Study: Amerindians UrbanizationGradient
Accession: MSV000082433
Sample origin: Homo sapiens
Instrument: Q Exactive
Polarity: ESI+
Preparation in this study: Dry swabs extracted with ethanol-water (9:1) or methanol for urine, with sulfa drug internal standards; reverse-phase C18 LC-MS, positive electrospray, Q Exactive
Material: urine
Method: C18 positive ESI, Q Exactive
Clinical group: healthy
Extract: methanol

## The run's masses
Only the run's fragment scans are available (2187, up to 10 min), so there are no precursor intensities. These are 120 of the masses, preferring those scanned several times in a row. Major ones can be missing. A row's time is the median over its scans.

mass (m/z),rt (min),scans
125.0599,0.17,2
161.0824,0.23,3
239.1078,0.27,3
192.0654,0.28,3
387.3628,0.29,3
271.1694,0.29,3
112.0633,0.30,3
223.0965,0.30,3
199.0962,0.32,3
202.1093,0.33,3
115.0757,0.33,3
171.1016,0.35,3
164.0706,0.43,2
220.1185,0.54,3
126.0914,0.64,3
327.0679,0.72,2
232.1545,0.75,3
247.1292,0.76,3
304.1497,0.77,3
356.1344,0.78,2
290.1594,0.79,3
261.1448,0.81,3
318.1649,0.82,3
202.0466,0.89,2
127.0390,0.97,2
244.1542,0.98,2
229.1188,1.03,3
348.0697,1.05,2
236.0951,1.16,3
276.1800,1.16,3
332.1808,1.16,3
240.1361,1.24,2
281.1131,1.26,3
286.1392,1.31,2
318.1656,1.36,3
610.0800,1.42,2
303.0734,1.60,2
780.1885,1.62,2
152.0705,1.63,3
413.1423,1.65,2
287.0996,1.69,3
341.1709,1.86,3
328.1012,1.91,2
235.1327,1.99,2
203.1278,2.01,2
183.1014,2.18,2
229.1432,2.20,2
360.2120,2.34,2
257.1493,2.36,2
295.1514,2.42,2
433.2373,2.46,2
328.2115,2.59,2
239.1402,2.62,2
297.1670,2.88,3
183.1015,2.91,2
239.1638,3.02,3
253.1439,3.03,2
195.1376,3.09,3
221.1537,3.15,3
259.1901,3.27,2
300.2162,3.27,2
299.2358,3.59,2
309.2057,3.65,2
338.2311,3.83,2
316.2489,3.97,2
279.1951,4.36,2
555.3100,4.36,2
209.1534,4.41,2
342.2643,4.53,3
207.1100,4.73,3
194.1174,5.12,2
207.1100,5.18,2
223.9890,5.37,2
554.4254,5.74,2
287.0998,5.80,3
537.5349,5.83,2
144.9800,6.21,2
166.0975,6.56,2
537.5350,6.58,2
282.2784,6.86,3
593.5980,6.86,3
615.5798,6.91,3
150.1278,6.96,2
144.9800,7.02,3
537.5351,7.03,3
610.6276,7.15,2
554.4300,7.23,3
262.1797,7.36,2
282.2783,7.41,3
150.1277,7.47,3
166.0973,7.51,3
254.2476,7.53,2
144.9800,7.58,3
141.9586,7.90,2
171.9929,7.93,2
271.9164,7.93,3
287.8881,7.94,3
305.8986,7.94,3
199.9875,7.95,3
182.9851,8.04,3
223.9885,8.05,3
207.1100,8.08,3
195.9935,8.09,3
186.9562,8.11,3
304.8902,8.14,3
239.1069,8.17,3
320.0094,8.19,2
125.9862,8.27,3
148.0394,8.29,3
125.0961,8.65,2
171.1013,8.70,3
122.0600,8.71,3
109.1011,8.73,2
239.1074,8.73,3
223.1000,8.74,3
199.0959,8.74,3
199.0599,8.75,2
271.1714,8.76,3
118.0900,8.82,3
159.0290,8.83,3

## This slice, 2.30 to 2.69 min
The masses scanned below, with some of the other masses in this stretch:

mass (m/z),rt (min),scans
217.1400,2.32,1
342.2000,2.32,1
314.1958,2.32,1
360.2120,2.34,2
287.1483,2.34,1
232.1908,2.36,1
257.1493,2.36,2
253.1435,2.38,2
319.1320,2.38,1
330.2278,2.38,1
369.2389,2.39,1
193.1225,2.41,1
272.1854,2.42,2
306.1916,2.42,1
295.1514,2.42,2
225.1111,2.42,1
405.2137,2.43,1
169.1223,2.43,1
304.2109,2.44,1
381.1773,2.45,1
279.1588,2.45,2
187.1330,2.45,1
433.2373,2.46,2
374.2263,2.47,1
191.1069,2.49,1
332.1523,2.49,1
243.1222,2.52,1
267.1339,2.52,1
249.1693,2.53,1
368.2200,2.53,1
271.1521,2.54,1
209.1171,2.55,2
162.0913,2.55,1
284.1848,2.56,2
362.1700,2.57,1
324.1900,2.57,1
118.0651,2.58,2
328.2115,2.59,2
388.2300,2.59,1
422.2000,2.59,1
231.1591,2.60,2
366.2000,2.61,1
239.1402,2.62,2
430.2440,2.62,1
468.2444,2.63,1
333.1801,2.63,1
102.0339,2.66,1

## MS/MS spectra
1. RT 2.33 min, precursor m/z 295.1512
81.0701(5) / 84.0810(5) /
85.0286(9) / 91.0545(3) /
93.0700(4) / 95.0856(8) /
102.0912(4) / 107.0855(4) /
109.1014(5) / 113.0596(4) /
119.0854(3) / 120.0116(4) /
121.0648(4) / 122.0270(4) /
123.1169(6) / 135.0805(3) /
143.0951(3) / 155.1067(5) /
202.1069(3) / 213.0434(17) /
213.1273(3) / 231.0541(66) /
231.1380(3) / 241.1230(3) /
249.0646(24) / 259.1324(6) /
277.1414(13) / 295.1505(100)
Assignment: Ion formula probably C14H24NaO5+. A better scan would help confirm this.

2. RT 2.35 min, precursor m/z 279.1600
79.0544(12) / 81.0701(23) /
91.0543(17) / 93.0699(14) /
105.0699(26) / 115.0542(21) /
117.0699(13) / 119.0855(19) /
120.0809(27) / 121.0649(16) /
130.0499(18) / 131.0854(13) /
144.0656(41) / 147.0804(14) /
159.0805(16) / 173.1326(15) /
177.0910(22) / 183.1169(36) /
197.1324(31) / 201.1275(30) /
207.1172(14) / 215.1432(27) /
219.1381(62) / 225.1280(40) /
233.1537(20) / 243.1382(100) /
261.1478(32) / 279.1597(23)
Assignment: Losses from the precursor: 2 H2O to 243.1382, 3 H2O to 225.1280, C2H4O2 to 219.1381, CH2O2 + H2O to 215.1432. Fragments with one fitting formula: 173.1326 C13H17+, 131.0854 C10H11+, 121.0649 C8H9O+, 120.0809 C8H10N+, 119.0855 C9H11+, 117.0699 C9H9+, 115.0542 C9H7+, 105.0699 C8H9+, 93.0699 C7H9+, 91.0543 C7H7+, 81.0701 C6H9+, 79.0544 C6H7+. Commonly read as 120.0809 (phenylalanine immonium), 91.0543 (benzyl or tropylium), though other structures fit.

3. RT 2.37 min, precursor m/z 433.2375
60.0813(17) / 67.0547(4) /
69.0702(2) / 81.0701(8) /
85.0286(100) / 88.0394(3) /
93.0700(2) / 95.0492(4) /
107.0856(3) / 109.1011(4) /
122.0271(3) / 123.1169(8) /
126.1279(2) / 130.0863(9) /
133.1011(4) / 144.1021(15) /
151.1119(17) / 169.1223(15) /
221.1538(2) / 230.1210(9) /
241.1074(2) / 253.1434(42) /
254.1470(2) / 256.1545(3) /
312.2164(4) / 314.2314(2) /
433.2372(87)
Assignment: Ion C20H37N2O6S+, likely [M+H]+ of C20H36N2O6S; structure open.
Peak assignments: 60.0813 C3H10N+; 81.0701 C6H9+; 85.0286 C4H5O2+; 123.1169 C9H15+; 130.0863 C6H12NO2+; 144.1021 C7H14NO2+; 151.1119 C10H15O+; 169.1223 C10H17O2+; 230.1210 C11H20NO2S+; 253.1434 C14H21O4+; 433.2372 C20H37N2O6S+ precursor
Structure candidates for C20H36N2O6S [M+H]+, most likely first: 0.14 CCCCCC=CC(CC(=O)OC(CC(=O)[O-])C[N+](C)(C)C)SCC(N)C(=O)O (in silico); 0.03 CCCCCC=CC(CC(=O)OC(CCC(=O)[O-])[N+](C)(C)C)SCC(N)C(=O)O (in silico); 0.83 something else

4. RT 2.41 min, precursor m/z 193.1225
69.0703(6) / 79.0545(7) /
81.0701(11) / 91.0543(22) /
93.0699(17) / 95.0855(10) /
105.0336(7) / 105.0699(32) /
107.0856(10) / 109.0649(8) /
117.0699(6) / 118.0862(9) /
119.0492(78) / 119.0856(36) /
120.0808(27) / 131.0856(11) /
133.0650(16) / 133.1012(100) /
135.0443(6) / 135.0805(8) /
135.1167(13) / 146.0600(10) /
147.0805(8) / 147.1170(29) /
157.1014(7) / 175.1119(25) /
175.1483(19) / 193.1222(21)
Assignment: The ion is best explained as C12H17O2+.
Peak assignments: 69.0703 C5H9+; 79.0545 C6H7+; 81.0701 C6H9+; 91.0543 C7H7+; 93.0699 C7H9+; 95.0855 C7H11+ loss of C5H6O2; 105.0336 C7H5O+ loss of C5H12O; 105.0699 C8H9+ loss of C4H8O2; 107.0856 C8H11+ loss of C4H6O2; 109.0649 C7H9O+ loss of C5H8O; 117.0699 C9H9+ loss of C3H8O2; 119.0492 C8H7O+ loss of C4H10O; 119.0856 C9H11+ loss of C3H6O2; 131.0856 C10H11+ loss of C2H6O2; 133.0650 C9H9O+ loss of C3H8O; 133.1012 C10H13+ loss of C2H4O2; 135.0443 C8H7O2+ loss of C4H10; 135.0805 C9H11O+ loss of C3H6O; 135.1167 C10H15+ loss of C2H2O2; 147.0805 C10H11O+ loss of C2H6O; 147.1170 C11H15+ loss of CH2O2; 157.1014 C12H13+ loss of 2 H2O; 175.1119 C12H15O+ loss of H2O; 193.1222 C12H17O2+ precursor

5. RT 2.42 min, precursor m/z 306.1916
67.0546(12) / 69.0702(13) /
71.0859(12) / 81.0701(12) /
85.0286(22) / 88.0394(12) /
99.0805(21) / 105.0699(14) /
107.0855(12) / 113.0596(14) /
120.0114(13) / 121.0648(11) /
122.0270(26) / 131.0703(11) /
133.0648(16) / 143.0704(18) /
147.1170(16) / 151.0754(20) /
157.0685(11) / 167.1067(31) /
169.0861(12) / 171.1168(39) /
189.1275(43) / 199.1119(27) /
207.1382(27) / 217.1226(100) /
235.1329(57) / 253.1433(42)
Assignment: Ion formula probably C14H28NO6+. Another ion of the same compound would help confirm this.
Peak assignments: 67.0546 C5H7+; 69.0702 C5H9+; 71.0859 C5H11+; 81.0701 C6H9+; 85.0286 C4H5O2+; 88.0394 C3H6NO2+; 99.0805 C6H11O+; 105.0699 C8H9+; 107.0855 C8H11+; 113.0596 C6H9O2+; 121.0648 C8H9O+; 131.0703 C6H11O3+; 133.0648 C9H9O+; 143.0704 C7H11O3+; 147.1170 C11H15+; 151.0754 C9H11O2+; 167.1067 C10H15O2+; 171.1168 C13H15+; 189.1275 C13H17O+; 207.1382 C13H19O2+; 217.1226 C14H17O2+; 235.1329 C14H19O3+; 253.1433 C14H21O4+ loss of 2 H2O + NH3

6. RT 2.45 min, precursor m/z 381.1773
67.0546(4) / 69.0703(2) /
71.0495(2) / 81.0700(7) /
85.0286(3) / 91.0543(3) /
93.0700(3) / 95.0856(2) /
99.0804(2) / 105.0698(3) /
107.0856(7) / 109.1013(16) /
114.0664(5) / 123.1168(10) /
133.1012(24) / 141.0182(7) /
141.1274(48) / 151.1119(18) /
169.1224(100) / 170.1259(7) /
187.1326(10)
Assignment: Ion C16H29O10+, likely [M+H]+ of C16H28O10; structure open.
Peak assignments: 81.0700 C6H9+; 107.0856 C8H11+; 109.1013 C8H13+; 123.1168 C9H15+; 133.1012 C10H13+; 141.0182 C6H5O4+; 141.1274 C9H17O+; 151.1119 C10H15O+; 169.1224 C10H17O2+; 187.1326 C10H19O3+

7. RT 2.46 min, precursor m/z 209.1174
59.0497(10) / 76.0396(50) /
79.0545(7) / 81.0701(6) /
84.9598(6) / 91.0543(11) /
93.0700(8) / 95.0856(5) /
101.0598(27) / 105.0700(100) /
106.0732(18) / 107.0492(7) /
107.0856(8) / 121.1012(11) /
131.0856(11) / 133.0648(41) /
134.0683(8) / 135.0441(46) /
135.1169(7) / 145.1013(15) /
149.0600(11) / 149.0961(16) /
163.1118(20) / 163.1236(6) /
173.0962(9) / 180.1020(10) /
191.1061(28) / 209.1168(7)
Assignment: Composition C12H17O3+; not identified further. Possibly formed in the source.
Peak assignments: 59.0497 C3H7O+; 79.0545 C6H7+; 81.0701 C6H9+; 91.0543 C7H7+; 93.0700 C7H9+; 95.0856 C7H11+; 101.0598 C5H9O2+; 105.0700 C8H9+; 107.0492 C7H7O+; 107.0856 C8H11+; 121.1012 C9H13+ loss of C3H4O3; 131.0856 C10H11+ loss of C2H6O3; 133.0648 C9H9O+ loss of C3H8O2; 135.0441 C8H7O2+ loss of C4H10O; 135.1169 C10H15+ loss of C2H2O3; 145.1013 C11H13+ loss of CH2O2 + H2O; 149.0600 C9H9O2+ loss of C3H8O; 149.0961 C10H13O+ loss of C2H4O2; 163.1118 C11H15O+ loss of CH2O2; 173.0962 C12H13O+ loss of 2 H2O; 191.1061 C12H15O2+ loss of H2O; 209.1168 C12H17O3+ precursor

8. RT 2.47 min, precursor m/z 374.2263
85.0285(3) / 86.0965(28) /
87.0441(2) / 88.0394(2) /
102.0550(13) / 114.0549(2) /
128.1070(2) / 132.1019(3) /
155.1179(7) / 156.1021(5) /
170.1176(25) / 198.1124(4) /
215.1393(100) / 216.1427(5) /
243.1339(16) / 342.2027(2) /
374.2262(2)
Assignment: Ion C17H32N3O6+, likely [M+H]+ of C17H31N3O6; structure open.
Peak assignments: 86.0965 C5H12N+; 102.0550 C4H8NO2+; 155.1179 C8H15N2O+; 156.1021 C8H14NO2+; 170.1176 C9H16NO2+; 198.1124 C10H16NO3+; 215.1393 C10H19N2O3+; 243.1339 C11H19N2O4+; 374.2262 C17H32N3O6+ precursor

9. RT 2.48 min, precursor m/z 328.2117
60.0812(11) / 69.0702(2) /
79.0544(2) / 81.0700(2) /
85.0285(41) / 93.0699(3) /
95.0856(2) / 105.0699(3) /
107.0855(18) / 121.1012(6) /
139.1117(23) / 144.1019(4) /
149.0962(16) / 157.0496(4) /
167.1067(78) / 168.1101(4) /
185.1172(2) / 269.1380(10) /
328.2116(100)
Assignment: CAR 10:2;O, C17H29NO5, [M+H]+; acylcarnitine by its class-specific fragments.
Peak assignments: 60.0812 C3H10N+; 85.0285 C4H5O2+; 107.0855 C8H11+; 121.1012 C9H13+; 139.1117 C9H15O+; 144.1019 C7H14NO2+; 149.0962 C10H13O+; 157.0496 C7H9O4+; 167.1067 C10H15O2+; 269.1380 C14H21O5+ loss of C3H9N; 328.2116 C17H30NO5+ precursor

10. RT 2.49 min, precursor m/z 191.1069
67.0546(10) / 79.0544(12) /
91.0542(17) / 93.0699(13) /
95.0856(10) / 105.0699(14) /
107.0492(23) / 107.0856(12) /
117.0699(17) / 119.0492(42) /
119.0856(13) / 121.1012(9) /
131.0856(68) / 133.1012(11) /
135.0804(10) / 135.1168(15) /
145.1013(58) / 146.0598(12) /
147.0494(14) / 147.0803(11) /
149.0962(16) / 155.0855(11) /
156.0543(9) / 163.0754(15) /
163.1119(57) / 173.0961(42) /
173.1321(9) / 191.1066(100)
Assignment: Level 4: C12H15O2+.
Peak assignments: 67.0546 C5H7+; 79.0544 C6H7+; 91.0542 C7H7+; 93.0699 C7H9+ loss of C5H6O2; 95.0856 C7H11+ loss of C5H4O2; 105.0699 C8H9+ loss of C4H6O2; 107.0492 C7H7O+ loss of C5H8O; 107.0856 C8H11+ loss of C4H4O2; 117.0699 C9H9+ loss of C3H6O2; 119.0492 C8H7O+ loss of C4H8O; 119.0856 C9H11+ loss of C3H4O2; 121.1012 C9H13+ loss of C3H2O2; 131.0856 C10H11+ loss of C2H4O2; 133.1012 C10H13+ loss of C2H2O2; 135.0804 C9H11O+ loss of C3H4O; 135.1168 C10H15+ loss of C2O2; 145.1013 C11H13+ loss of CH2O2; 147.0803 C10H11O+ loss of C2H4O; 149.0962 C10H13O+ loss of C2H2O; 155.0855 C12H11+ loss of 2 H2O; 163.0754 C10H11O2+ loss of C2H4; 163.1119 C11H15O+ loss of CO; 173.0961 C12H13O+ loss of H2O; 191.1066 C12H15O2+ precursor

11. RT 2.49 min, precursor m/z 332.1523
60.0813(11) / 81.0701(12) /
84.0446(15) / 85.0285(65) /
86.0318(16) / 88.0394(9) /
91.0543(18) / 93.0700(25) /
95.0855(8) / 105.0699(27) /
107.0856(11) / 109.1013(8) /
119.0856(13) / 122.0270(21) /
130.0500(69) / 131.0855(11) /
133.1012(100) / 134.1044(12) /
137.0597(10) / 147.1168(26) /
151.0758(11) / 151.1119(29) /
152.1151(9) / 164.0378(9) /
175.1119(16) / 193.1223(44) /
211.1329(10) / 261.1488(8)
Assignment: Ion C15H26NO5S+, likely [M+H]+ of C15H25NO5S; structure open.
Peak assignments: 60.0813 C3H10N+; 81.0701 C6H9+; 84.0446 C4H6NO+; 85.0285 C4H5O2+; 88.0394 C3H6NO2+; 91.0543 C7H7+; 93.0700 C7H9+; 95.0855 C7H11+; 105.0699 C8H9+; 107.0856 C8H11+; 109.1013 C8H13+; 119.0856 C9H11+; 122.0270 C3H8NO2S+; 130.0500 C5H8NO3+; 131.0855 C10H11+; 133.1012 C10H13+; 137.0597 C8H9O2+; 147.1168 C11H15+; 151.0758 C9H11O2+; 151.1119 C10H15O+; 164.0378 C5H10NO3S+; 175.1119 C12H15O+; 193.1223 C12H17O2+; 211.1329 C12H19O3+

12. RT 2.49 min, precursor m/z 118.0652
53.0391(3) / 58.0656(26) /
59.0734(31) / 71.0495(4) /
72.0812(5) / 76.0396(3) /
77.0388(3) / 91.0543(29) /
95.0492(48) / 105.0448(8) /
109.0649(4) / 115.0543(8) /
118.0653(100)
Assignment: Composition C8H8N+; not identified further.

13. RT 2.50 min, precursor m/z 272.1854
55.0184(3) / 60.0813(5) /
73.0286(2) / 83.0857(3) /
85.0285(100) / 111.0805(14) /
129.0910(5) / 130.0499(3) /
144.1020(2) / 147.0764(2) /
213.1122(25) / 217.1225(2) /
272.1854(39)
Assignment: Level 3: CAR 7:1 | C14H25NO4 | [M+H]+. The chain is known only by its carbons and double bonds.
Peak assignments: 60.0813 C3H10N+; 85.0285 C4H5O2+; 111.0805 C7H11O+; 129.0910 C7H13O2+; 213.1122 C11H17O4+ loss of C3H9N; 272.1854 C14H26NO4+ precursor

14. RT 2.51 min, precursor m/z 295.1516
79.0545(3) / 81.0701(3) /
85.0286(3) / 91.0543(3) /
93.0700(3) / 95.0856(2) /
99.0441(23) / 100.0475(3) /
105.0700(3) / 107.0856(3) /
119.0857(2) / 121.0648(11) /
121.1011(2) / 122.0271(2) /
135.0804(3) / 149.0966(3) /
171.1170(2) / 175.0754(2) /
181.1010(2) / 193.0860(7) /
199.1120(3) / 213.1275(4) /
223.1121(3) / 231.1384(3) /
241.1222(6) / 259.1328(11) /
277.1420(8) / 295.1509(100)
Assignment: Composition C14H24NaO5+; not identified further. Another ion of the same compound would help confirm this.
Peak assignments: 79.0545 C6H7+; 81.0701 C6H9+; 85.0286 C4H5O2+; 91.0543 C7H7+; 93.0700 C7H9+; 95.0856 C7H11+; 99.0441 C5H7O2+; 105.0700 C8H9+; 107.0856 C8H11+; 119.0857 C9H11+; 121.0648 C8H9O+; 121.1011 C9H13+; 135.0804 C9H11O+; 149.0966 C10H13O+; 171.1170 C13H15+; 175.0754 C11H11O2+; 193.0860 C11H13O3+; 199.1120 C14H15O+; 277.1420 C14H22NaO4+ loss of H2O; 295.1509 C14H24NaO5+ precursor

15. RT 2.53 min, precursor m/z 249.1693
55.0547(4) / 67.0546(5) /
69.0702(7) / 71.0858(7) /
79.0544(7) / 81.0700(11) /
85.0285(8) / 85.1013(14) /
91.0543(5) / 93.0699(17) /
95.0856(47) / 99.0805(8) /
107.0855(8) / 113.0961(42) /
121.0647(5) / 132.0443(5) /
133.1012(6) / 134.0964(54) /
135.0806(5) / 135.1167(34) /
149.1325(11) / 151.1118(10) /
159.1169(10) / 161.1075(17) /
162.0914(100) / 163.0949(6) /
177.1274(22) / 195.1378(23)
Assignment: Ion C12H25O5+, likely [M+H]+ of C12H24O5; structure open.
Peak assignments: 55.0547 C4H7+; 67.0546 C5H7+; 69.0702 C5H9+; 71.0858 C5H11+; 79.0544 C6H7+; 81.0700 C6H9+; 85.0285 C4H5O2+; 85.1013 C6H13+; 91.0543 C7H7+; 93.0699 C7H9+; 95.0856 C7H11+; 99.0805 C6H11O+; 107.0855 C8H11+; 113.0961 C7H13O+; 121.0647 C8H9O+; 133.1012 C10H13+; 135.0806 C9H11O+; 135.1167 C10H15+; 149.1325 C11H17+; 151.1118 C10H15O+; 159.1169 C12H15+; 177.1274 C12H17O+; 195.1378 C12H19O2+ loss of 3 H2O

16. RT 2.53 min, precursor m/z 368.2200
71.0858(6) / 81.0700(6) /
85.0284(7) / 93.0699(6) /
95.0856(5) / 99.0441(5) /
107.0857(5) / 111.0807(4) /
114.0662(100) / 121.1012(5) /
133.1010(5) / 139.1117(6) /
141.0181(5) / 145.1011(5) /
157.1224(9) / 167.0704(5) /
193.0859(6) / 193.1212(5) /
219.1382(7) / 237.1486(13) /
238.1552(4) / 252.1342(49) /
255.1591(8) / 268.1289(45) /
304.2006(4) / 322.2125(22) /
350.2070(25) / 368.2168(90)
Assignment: Fragments with one fitting formula: 157.1224 C9H17O2+, 121.1012 C9H13+, 114.0662 C4H8N3O+, 99.0441 C5H7O2+, 95.0856 C7H11+, 93.0699 C7H9+, 85.0284 C4H5O2+, 81.0700 C6H9+, 71.0858 C5H11+.

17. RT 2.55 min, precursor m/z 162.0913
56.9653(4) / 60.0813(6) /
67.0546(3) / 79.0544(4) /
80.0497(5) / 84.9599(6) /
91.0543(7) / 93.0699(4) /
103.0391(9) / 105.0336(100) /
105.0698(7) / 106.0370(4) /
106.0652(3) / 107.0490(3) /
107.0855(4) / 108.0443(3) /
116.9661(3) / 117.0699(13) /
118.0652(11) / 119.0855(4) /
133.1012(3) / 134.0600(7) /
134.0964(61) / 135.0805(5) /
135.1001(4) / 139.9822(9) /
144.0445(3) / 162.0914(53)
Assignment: Composition C10H12NO+; not identified further.
Peak assignments: 80.0497 C5H6N+ loss of C5H6O; 91.0543 C7H7+ loss of C3H5NO; 105.0336 C7H5O+ loss of C3H7N; 105.0698 C8H9+ loss of C2H3NO; 107.0855 C8H11+ loss of C2HNO; 117.0699 C9H9+ loss of CH3NO; 118.0652 C8H8N+ loss of C2H4O; 119.0855 C9H11+ loss of HNCO; 134.0600 C8H8NO+ loss of C2H4; 134.0964 C9H12N+ loss of CO; 135.0805 C9H11O+ loss of HCN; 162.0914 C10H12NO+ precursor

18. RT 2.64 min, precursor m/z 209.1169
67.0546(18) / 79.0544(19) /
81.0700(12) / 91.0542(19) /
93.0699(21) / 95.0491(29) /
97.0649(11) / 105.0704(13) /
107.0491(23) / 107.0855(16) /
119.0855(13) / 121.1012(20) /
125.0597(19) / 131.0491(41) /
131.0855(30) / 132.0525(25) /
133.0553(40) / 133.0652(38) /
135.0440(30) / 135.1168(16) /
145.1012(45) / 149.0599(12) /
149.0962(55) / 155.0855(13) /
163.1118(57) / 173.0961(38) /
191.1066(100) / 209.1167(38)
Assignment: Composition C12H17O3+; not identified further.
Peak assignments: 67.0546 C5H7+; 79.0544 C6H7+; 81.0700 C6H9+; 91.0542 C7H7+; 93.0699 C7H9+; 95.0491 C6H7O+; 97.0649 C6H9O+; 105.0704 C8H9+; 107.0491 C7H7O+; 107.0855 C8H11+; 119.0855 C9H11+ loss of C3H6O3; 121.1012 C9H13+ loss of C3H4O3; 125.0597 C7H9O2+ loss of C5H8O; 131.0491 C9H7O+; 131.0855 C10H11+ loss of C2H6O3; 133.0652 C9H9O+ loss of C3H8O2; 135.0440 C8H7O2+ loss of C4H10O; 135.1168 C10H15+ loss of C2H2O3; 145.1012 C11H13+ loss of CH2O2 + H2O; 149.0599 C9H9O2+ loss of C3H8O; 149.0962 C10H13O+ loss of C2H4O2; 155.0855 C12H11+ loss of 3 H2O; 163.1118 C11H15O+ loss of CH2O2; 173.0961 C12H13O+ loss of 2 H2O; 191.1066 C12H15O2+ loss of H2O; 209.1167 C12H17O3+ precursor

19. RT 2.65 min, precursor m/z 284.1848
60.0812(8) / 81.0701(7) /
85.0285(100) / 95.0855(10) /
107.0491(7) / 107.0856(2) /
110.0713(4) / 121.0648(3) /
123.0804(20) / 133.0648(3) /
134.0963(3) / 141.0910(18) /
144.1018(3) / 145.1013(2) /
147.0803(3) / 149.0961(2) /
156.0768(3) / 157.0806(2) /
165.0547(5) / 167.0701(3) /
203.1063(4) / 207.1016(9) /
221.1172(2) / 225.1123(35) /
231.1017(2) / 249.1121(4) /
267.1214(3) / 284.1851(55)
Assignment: Level 3: CAR 8:2 | C15H25NO4 | [M+H]+.
Peak assignments: 60.0812 C3H10N+; 81.0701 C6H9+; 85.0285 C4H5O2+; 95.0855 C7H11+; 107.0491 C7H7O+; 123.0804 C8H11O+; 141.0910 C8H13O2+; 207.1016 C12H15O3+; 225.1123 C12H17O4+ loss of C3H9N; 284.1851 C15H26NO4+ precursor

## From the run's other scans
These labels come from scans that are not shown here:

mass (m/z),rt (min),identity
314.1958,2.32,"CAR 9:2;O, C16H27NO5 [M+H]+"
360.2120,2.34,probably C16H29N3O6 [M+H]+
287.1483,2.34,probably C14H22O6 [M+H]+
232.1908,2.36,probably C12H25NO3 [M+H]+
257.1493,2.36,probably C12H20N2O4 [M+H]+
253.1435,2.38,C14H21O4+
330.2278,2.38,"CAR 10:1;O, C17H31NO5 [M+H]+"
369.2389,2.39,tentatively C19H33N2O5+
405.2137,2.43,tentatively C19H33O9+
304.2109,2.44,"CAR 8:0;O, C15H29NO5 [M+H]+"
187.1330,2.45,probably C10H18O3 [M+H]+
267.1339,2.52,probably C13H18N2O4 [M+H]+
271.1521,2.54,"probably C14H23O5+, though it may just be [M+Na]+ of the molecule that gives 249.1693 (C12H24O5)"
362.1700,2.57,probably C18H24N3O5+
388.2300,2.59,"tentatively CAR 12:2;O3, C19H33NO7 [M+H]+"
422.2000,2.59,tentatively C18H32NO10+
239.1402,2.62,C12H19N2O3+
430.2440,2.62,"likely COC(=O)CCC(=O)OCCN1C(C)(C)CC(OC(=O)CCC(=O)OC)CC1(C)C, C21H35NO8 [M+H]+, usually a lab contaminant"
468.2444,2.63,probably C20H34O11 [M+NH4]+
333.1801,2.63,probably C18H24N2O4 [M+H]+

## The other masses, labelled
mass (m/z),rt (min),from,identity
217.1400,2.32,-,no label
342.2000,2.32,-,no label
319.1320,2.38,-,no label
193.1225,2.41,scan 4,C12H17O2+
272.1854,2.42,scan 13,"CAR 7:1, C14H25NO4 [M+H]+"
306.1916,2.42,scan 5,tentatively C14H28NO6+
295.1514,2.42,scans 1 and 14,tentatively C14H24NaO5+
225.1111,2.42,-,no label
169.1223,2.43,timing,probably [M+H-H2O]+ of the molecule that gives 187.1330 (C10H18O3)
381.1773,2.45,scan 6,probably C16H28O10 [M+H]+
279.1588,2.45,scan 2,no label
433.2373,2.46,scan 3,probably C20H36N2O6S [M+H]+
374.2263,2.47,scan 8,probably C17H31N3O6 [M+H]+
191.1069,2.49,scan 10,C12H15O2+
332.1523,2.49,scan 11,probably C15H25NO5S [M+H]+
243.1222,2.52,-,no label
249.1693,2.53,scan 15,probably C12H24O5 [M+H]+
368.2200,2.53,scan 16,no label
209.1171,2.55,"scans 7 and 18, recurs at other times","C12H17O3+ (perhaps background, or a peak's tail)"
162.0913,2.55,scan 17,C10H12NO+
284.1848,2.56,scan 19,"CAR 8:2, C15H25NO4 [M+H]+"
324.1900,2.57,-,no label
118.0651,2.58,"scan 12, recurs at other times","probably C8H8N+ (perhaps background, or a peak's tail)"
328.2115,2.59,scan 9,"CAR 10:2;O, C17H29NO5 [M+H]+"
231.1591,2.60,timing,probably [M+H-H2O]+ of the molecule that gives 249.1693 (C12H24O5)
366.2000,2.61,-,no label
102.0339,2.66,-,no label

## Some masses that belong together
- At 2.45 min, 2 masses probably come from one molecule, C10H18O3: 187.1330 [M+H]+ and 169.1223 [M+H-H2O]+.
- At 2.53 min, 2 masses probably come from one molecule, C12H24O5: 249.1693 [M+H]+ and 231.1591 [M+H-H2O]+.